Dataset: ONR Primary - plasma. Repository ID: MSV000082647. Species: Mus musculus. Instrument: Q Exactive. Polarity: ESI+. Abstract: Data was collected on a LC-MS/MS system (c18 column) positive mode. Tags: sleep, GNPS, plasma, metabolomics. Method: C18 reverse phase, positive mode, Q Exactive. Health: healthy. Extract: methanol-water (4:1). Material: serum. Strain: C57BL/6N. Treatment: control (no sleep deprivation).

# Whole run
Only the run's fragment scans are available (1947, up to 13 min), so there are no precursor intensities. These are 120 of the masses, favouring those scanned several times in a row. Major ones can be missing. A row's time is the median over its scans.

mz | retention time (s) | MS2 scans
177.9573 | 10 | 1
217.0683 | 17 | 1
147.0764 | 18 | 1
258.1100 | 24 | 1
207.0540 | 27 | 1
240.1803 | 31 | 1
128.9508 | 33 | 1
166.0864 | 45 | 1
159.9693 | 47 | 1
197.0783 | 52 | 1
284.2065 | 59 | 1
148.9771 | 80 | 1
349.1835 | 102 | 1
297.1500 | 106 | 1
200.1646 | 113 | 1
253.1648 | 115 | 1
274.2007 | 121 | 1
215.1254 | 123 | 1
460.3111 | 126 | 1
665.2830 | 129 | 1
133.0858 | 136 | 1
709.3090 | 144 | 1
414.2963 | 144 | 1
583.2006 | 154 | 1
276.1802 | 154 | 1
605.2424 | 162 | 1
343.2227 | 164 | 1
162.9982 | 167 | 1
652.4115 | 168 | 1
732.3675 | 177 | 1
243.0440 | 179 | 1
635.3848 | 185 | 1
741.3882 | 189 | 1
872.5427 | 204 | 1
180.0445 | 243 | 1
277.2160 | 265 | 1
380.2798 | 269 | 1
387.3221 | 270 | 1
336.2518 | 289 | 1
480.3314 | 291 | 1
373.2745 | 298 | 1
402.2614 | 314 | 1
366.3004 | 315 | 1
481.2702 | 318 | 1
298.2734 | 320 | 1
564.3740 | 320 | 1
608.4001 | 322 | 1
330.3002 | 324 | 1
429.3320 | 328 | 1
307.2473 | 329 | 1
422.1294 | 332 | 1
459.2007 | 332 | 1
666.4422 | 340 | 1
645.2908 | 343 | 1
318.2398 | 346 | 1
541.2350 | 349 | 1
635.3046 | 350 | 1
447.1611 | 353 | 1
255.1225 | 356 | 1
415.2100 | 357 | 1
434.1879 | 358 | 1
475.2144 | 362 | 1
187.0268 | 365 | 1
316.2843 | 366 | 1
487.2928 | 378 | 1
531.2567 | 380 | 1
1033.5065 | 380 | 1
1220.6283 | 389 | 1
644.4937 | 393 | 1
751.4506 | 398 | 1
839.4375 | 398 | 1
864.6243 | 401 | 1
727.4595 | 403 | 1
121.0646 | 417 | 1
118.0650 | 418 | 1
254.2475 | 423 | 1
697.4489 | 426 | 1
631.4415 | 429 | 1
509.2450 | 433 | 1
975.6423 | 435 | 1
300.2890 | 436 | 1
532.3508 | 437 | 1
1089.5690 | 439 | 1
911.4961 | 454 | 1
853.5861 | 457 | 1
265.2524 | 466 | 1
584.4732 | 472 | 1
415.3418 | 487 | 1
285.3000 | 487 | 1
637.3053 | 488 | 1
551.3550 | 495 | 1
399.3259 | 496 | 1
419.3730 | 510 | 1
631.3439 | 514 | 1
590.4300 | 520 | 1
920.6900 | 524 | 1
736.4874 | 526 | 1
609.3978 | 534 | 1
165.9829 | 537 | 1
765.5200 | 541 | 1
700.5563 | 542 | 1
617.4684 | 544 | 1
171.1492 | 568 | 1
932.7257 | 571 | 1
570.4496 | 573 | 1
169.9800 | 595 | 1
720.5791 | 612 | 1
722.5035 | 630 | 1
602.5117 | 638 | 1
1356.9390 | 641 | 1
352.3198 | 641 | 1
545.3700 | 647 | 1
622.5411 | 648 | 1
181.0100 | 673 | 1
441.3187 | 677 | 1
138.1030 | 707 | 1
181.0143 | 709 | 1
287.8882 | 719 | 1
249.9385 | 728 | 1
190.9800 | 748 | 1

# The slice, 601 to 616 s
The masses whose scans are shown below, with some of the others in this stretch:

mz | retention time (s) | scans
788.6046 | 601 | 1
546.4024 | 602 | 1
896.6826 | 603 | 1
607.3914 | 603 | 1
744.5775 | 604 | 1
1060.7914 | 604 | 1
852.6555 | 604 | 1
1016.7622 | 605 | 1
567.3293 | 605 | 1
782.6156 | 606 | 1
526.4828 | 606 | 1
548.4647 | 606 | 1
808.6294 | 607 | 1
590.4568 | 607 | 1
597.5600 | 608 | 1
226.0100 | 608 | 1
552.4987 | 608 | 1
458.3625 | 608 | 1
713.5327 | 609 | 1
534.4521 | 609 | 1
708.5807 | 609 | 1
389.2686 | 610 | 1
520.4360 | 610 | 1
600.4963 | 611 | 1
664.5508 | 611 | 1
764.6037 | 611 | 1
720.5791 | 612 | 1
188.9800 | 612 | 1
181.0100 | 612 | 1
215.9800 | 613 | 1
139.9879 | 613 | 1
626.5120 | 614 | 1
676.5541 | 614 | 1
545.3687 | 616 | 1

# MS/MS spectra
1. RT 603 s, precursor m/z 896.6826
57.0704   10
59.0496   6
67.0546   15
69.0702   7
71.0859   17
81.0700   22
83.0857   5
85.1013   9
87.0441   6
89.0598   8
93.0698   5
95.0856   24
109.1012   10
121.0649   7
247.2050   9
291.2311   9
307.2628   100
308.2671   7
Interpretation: Low-mass fragments fit 121.0649 C8H9O+, 109.1012 C8H13+, 95.0856 C7H11+, 93.0698 C7H9+, 89.0598 C4H9O2+, 87.0441 C4H7O2+, 85.1013 C6H13+, 83.0857 C6H11+, 81.0700 C6H9+, 71.0859 C5H11+, 69.0702 C5H9+, 67.0546 C5H7+, 59.0496 C3H7O+, 57.0704 C4H9+. No confident formula. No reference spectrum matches.

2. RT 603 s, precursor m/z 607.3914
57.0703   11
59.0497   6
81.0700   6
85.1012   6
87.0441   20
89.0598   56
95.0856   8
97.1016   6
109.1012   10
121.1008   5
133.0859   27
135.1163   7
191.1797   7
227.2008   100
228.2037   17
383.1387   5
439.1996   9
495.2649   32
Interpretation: The ion is C38H56O4P+. A better scan would help confirm this.

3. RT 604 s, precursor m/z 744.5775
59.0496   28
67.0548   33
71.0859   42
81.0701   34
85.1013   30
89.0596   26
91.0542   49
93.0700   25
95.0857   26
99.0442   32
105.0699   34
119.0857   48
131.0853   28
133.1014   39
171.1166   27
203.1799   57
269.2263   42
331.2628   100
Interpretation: Tentative formulas, best first: C45H78NO7+ 0.77. Assuming C45H78NO7+: fragment formulas: 331.2628 C22H35O2+, 269.2263 C20H29+, 203.1799 C15H23+, 171.1166 C13H15+, 131.0853 C10H11+, 119.0857 C9H11+, 105.0699 C8H9+, 99.0442 C5H7O2+, 95.0857 C7H11+, 93.0700 C7H9+, 91.0542 C7H7+, 85.1013 C6H13+, 81.0701 C6H9+, 71.0859 C5H11+, 67.0548 C5H7+, 59.0496 C3H7O+. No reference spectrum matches.

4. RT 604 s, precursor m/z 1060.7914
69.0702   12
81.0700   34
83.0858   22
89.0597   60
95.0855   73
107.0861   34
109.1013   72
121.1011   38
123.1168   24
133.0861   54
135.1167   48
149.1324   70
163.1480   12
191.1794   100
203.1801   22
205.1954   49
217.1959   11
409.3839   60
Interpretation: Low-mass fragments fit 163.1480 C12H19+, 149.1324 C11H17+, 135.1167 C10H15+, 123.1168 C9H15+, 121.1011 C9H13+, 109.1013 C8H13+, 107.0861 C8H11+, 95.0855 C7H11+, 89.0597 C4H9O2+, 83.0858 C6H11+, 81.0700 C6H9+, 69.0702 C5H9+. Possible markers: 89.0597 (polyethylene glycol unit). No confident formula. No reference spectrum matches.

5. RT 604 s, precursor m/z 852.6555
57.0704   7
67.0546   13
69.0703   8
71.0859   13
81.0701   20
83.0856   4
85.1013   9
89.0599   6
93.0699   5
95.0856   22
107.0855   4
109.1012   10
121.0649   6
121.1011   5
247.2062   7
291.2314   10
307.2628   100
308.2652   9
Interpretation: Low-mass fragments fit 121.0649 C8H9O+, 109.1012 C8H13+, 95.0856 C7H11+, 89.0599 C4H9O2+, 85.1013 C6H13+, 81.0701 C6H9+, 71.0859 C5H11+, 69.0703 C5H9+, 67.0546 C5H7+, 57.0704 C4H9+. No confident formula. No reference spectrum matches.

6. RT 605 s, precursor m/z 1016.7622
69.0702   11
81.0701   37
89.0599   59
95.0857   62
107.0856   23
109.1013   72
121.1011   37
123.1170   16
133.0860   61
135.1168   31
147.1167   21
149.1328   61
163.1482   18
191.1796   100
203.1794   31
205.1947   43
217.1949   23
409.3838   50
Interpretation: Low-mass fragments fit 163.1482 C12H19+, 149.1328 C11H17+, 147.1167 C11H15+, 135.1168 C10H15+, 123.1170 C9H15+, 121.1011 C9H13+, 109.1013 C8H13+, 107.0856 C8H11+, 95.0857 C7H11+, 89.0599 C4H9O2+, 81.0701 C6H9+, 69.0702 C5H9+. Possible markers: 89.0599 (polyethylene glycol unit). No confident formula. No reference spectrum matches.

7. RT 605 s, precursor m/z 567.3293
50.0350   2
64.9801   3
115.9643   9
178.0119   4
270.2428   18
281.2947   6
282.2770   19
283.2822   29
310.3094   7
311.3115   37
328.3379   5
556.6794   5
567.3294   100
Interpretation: The ion is C29H52KO8+. This ion alone may not settle the call. Much of the strong signal is not assigned to this ion.

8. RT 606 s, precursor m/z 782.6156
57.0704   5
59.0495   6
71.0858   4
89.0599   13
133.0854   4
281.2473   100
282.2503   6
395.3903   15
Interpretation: Low-mass fragments fit 89.0599 C4H9O2+, 59.0495 C3H7O+, 57.0704 C4H9+. No confident formula. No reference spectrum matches.

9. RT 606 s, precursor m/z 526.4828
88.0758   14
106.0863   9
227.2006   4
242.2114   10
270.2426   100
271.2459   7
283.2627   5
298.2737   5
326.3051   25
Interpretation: The ion is C32H64NO4+. (p = 1.00). Likely class: Fatty Acyls.
Peak formulas, by exact mass: 88.0758 C4H10NO+ | 106.0863 C4H12NO2+ | 227.2006 C14H27O2+ | 242.2114 C14H28NO2+ | 270.2426 C16H32NO2+ | 283.2627 C18H35O2+ | 298.2737 C18H36NO2+ | 326.3051 C20H40NO2+

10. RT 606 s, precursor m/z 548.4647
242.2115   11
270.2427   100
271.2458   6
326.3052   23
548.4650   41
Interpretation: Ion C32H63NNaO4+, likely [M+Na]+ of C32H63NO4; structure open. (p = 0.92). Likely class: Fatty Acyls. This ion alone may not settle the call.
Peak formulas, by exact mass: 242.2115 C14H28NO2+ | 270.2427 C16H32NO2+ | 326.3052 C20H40NO2+ | 548.4650 precursor

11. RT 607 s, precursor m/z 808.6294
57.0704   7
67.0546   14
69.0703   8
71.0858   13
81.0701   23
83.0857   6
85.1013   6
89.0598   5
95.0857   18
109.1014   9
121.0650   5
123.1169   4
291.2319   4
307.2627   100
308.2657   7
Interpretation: Low-mass fragments fit 121.0650 C8H9O+, 109.1014 C8H13+, 95.0857 C7H11+, 89.0598 C4H9O2+, 85.1013 C6H13+, 83.0857 C6H11+, 81.0701 C6H9+, 71.0858 C5H11+, 69.0703 C5H9+, 67.0546 C5H7+, 57.0704 C4H9+. No confident formula. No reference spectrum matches.

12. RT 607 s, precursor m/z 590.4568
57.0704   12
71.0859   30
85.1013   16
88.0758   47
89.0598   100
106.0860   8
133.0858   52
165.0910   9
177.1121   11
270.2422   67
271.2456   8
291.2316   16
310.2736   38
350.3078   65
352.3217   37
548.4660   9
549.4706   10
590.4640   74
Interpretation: Low-mass fragments fit 106.0860 C4H12NO2+, 89.0598 C4H9O2+, 88.0758 C4H10NO+, 85.1013 C6H13+, 71.0859 C5H11+, 57.0704 C4H9+. Possible markers: 89.0598 (polyethylene glycol unit). No confident formula. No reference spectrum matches.

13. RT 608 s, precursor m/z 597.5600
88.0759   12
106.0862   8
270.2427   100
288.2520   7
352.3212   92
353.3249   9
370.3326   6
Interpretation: Low-mass fragments fit 106.0862 C4H12NO2+, 88.0759 C4H10NO+. No confident formula. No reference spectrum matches.

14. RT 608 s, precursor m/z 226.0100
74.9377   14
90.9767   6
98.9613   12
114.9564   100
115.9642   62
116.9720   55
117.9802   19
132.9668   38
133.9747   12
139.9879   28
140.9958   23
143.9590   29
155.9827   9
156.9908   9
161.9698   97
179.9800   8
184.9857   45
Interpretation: Reads as inorganic or metal-containing ion. (p = 0.80)

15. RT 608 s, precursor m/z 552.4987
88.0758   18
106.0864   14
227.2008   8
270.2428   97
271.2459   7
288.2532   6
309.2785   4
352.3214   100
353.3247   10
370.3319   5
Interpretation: Ion C34H66NO4+, likely [M+H]+ of C34H65NO4; structure open. (p = 0.88). Likely class: Fatty Acyls.
Ranked candidates for C34H65NO4 [M+H]+: CCCCCCCCC=CCCCCCCCC(=O)OCCN(CCO)C(=O)CCCCCCCCCCC (in silico) (0.19) | CCCCCCCCC=CCCCCCCCC(=O)N(CCO)CCOC(=O)CCCCCCCCCCC (in silico) (0.03) | none of these (0.78)
Peak formulas, by exact mass: 88.0758 C4H10NO+ | 106.0864 C4H12NO2+ | 227.2008 C14H27O2+ | 270.2428 C16H32NO2+ | 288.2532 C16H34NO3+ | 309.2785 C20H37O2+ | 352.3214 C22H42NO2+ | 370.3319 C22H44NO3+

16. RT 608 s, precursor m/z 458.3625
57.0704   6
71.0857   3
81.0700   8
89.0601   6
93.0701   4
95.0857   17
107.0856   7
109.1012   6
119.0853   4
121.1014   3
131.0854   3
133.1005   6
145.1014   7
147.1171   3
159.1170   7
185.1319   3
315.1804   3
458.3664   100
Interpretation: Low-mass fragments fit 159.1170 C12H15+, 147.1171 C11H15+, 145.1014 C11H13+, 131.0854 C10H11+, 121.1014 C9H13+, 119.0853 C9H11+, 109.1012 C8H13+, 107.0856 C8H11+, 95.0857 C7H11+, 93.0701 C7H9+, 89.0601 C4H9O2+, 81.0700 C6H9+, 71.0857 C5H11+, 57.0704 C4H9+. Possible markers: 89.0601 (polyethylene glycol unit). No confident formula. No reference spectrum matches.

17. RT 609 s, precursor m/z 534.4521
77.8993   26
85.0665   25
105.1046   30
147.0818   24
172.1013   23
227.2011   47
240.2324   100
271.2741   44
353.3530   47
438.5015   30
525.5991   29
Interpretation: Ion formula probably C33H60NO4+.

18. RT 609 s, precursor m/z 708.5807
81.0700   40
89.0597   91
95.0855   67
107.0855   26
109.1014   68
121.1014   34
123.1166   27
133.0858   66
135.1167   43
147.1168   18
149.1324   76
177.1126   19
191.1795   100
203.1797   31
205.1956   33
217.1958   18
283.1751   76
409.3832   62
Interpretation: Low-mass fragments fit 149.1324 C11H17+, 147.1168 C11H15+, 135.1167 C10H15+, 123.1166 C9H15+, 121.1014 C9H13+, 109.1014 C8H13+, 107.0855 C8H11+, 95.0855 C7H11+, 89.0597 C4H9O2+, 81.0700 C6H9+. Possible markers: 89.0597 (polyethylene glycol unit). No confident formula. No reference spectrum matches.

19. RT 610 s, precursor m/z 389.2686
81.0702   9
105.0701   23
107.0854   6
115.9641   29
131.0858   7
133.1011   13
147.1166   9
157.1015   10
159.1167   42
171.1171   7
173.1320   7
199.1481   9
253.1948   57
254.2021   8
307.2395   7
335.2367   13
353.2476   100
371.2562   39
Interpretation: The ion is C24H37O4+. (p = 1.00). Likely class: Steroids and steroid derivatives.
Peak formulas, by exact mass: 81.0702 C6H9+ | 105.0701 C8H9+ | 107.0854 C8H11+ | 131.0858 C10H11+ | 147.1166 C11H15+ | 157.1015 C12H13+ | 159.1167 C12H15+ | 171.1171 C13H15+ | 173.1320 C13H17+ | 199.1481 C15H19+ | 253.1948 C19H25+ | 335.2367 C24H31O+ (loss of 3 H2O) | 353.2476 C24H33O2+ (loss of 2 H2O)

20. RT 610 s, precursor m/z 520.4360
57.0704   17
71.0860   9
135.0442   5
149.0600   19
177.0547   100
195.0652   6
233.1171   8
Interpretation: Ion C32H58NO4+, likely [M+NH4]+ of C32H54O4; structure open. (p = 0.98).
Peak formulas, by exact mass: 57.0704 C4H9+ | 71.0860 C5H11+ | 135.0442 C8H7O2+ | 149.0600 C9H9O2+ | 177.0547 C10H9O3+ | 195.0652 C10H11O4+ | 233.1171 C14H17O3+

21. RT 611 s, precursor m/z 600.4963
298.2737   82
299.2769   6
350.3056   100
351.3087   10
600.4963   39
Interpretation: Tentative formulas, best first: C38H66NO4+ 0.18. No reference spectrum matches.

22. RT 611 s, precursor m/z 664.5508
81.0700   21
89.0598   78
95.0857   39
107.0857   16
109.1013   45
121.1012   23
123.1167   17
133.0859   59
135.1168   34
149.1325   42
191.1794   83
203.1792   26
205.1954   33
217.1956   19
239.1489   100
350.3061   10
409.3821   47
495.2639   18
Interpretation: Ion formula probably C40H74NO6+. (p = 0.80).
Peak formulas, by exact mass: 81.0700 C6H9+ | 95.0857 C7H11+ | 107.0857 C8H11+ | 109.1013 C8H13+ | 121.1012 C9H13+ | 123.1167 C9H15+ | 135.1168 C10H15+ | 149.1325 C11H17+ | 191.1794 C14H23+ | 203.1792 C15H23+ | 205.1954 C15H25+ | 217.1956 C16H25+ | 239.1489 C10H23O6+ | 350.3061 C22H40NO2+

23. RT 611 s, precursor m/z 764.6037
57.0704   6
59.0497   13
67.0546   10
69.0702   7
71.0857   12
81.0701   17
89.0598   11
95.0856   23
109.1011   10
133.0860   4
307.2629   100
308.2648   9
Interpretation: Low-mass fragments fit 109.1011 C8H13+, 95.0856 C7H11+, 89.0598 C4H9O2+, 81.0701 C6H9+, 71.0857 C5H11+, 69.0702 C5H9+, 67.0546 C5H7+, 59.0497 C3H7O+, 57.0704 C4H9+. No confident formula. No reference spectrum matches.

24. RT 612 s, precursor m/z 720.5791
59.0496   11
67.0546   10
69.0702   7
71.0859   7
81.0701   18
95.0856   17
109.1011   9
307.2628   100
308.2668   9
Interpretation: Low-mass fragments fit 109.1011 C8H13+, 95.0856 C7H11+, 81.0701 C6H9+, 71.0859 C5H11+, 69.0702 C5H9+, 67.0546 C5H7+, 59.0496 C3H7O+. Tentative formulas, best first: C43H78NO7+ 0.19. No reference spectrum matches.

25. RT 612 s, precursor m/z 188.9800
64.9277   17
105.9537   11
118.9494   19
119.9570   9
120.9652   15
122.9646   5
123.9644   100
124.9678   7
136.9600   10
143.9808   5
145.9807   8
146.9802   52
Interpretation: Reads as inorganic or metal-containing ion. (p = 0.80)

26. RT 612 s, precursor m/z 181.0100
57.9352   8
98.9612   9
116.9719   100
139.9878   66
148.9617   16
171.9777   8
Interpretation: Reads as inorganic or metal-containing ion. (p = 0.80)

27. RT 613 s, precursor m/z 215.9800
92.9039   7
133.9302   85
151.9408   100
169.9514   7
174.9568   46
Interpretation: Reads as inorganic or metal-containing ion. (p = 0.80)

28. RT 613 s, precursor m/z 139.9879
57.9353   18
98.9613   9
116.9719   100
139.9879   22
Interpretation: Reads as inorganic or metal-containing ion. (p = 0.80)

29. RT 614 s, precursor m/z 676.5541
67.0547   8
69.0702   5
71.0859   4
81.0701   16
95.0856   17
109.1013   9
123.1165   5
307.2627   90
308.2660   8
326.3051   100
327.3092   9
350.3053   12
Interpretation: Low-mass fragments fit 123.1165 C9H15+, 109.1013 C8H13+, 95.0856 C7H11+, 81.0701 C6H9+, 69.0702 C5H9+, 67.0547 C5H7+. Tentative formulas, best first: C38H78NO6S+ 0.47. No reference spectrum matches.

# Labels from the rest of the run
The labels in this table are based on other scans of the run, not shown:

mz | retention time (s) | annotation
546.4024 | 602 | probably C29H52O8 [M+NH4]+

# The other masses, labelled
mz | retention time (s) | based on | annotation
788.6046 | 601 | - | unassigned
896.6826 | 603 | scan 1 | unassigned
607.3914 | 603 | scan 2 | probably C38H56O4P+
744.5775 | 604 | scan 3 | unassigned
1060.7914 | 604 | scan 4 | unassigned
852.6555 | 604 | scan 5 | unassigned
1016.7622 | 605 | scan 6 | unassigned
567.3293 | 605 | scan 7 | probably C29H52KO8+ (the spectrum may be mixed)
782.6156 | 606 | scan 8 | unassigned
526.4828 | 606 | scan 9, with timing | probably [M+H]+ of the molecule that gives 548.4647 (C32H63NO4)
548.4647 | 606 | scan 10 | probably C32H63NO4 [M+Na]+
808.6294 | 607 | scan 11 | unassigned
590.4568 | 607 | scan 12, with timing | probably [M+K]+ of the molecule that gives 552.4987 (C34H65NO4)
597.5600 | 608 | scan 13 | unassigned
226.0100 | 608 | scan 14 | probably an inorganic or metal-containing ion
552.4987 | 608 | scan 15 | probably C34H65NO4 [M+H]+
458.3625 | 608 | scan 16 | unassigned
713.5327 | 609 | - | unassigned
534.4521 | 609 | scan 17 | tentatively C33H60NO4+
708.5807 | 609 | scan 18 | unassigned
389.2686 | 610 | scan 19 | C24H37O4+
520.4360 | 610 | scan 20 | probably C32H54O4 [M+NH4]+
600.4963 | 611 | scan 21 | unassigned
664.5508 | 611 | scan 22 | tentatively C40H74NO6+
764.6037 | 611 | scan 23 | unassigned
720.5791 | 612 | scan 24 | unassigned
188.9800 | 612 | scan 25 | probably an inorganic or metal-containing ion
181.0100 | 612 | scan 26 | probably an inorganic or metal-containing ion
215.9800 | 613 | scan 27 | probably an inorganic or metal-containing ion
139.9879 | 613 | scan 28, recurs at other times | probably an inorganic or metal-containing ion (perhaps background, or a peak's tail)
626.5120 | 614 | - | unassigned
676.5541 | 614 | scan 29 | unassigned
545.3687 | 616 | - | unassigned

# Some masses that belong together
- At 606 s, 2 masses probably come from one molecule, C32H63NO4: 548.4647 [M+Na]+ and 526.4828 [M+H]+.
- At 608 s, 2 masses probably come from one molecule, C34H65NO4: 552.4987 [M+H]+ and 590.4568 [M+K]+.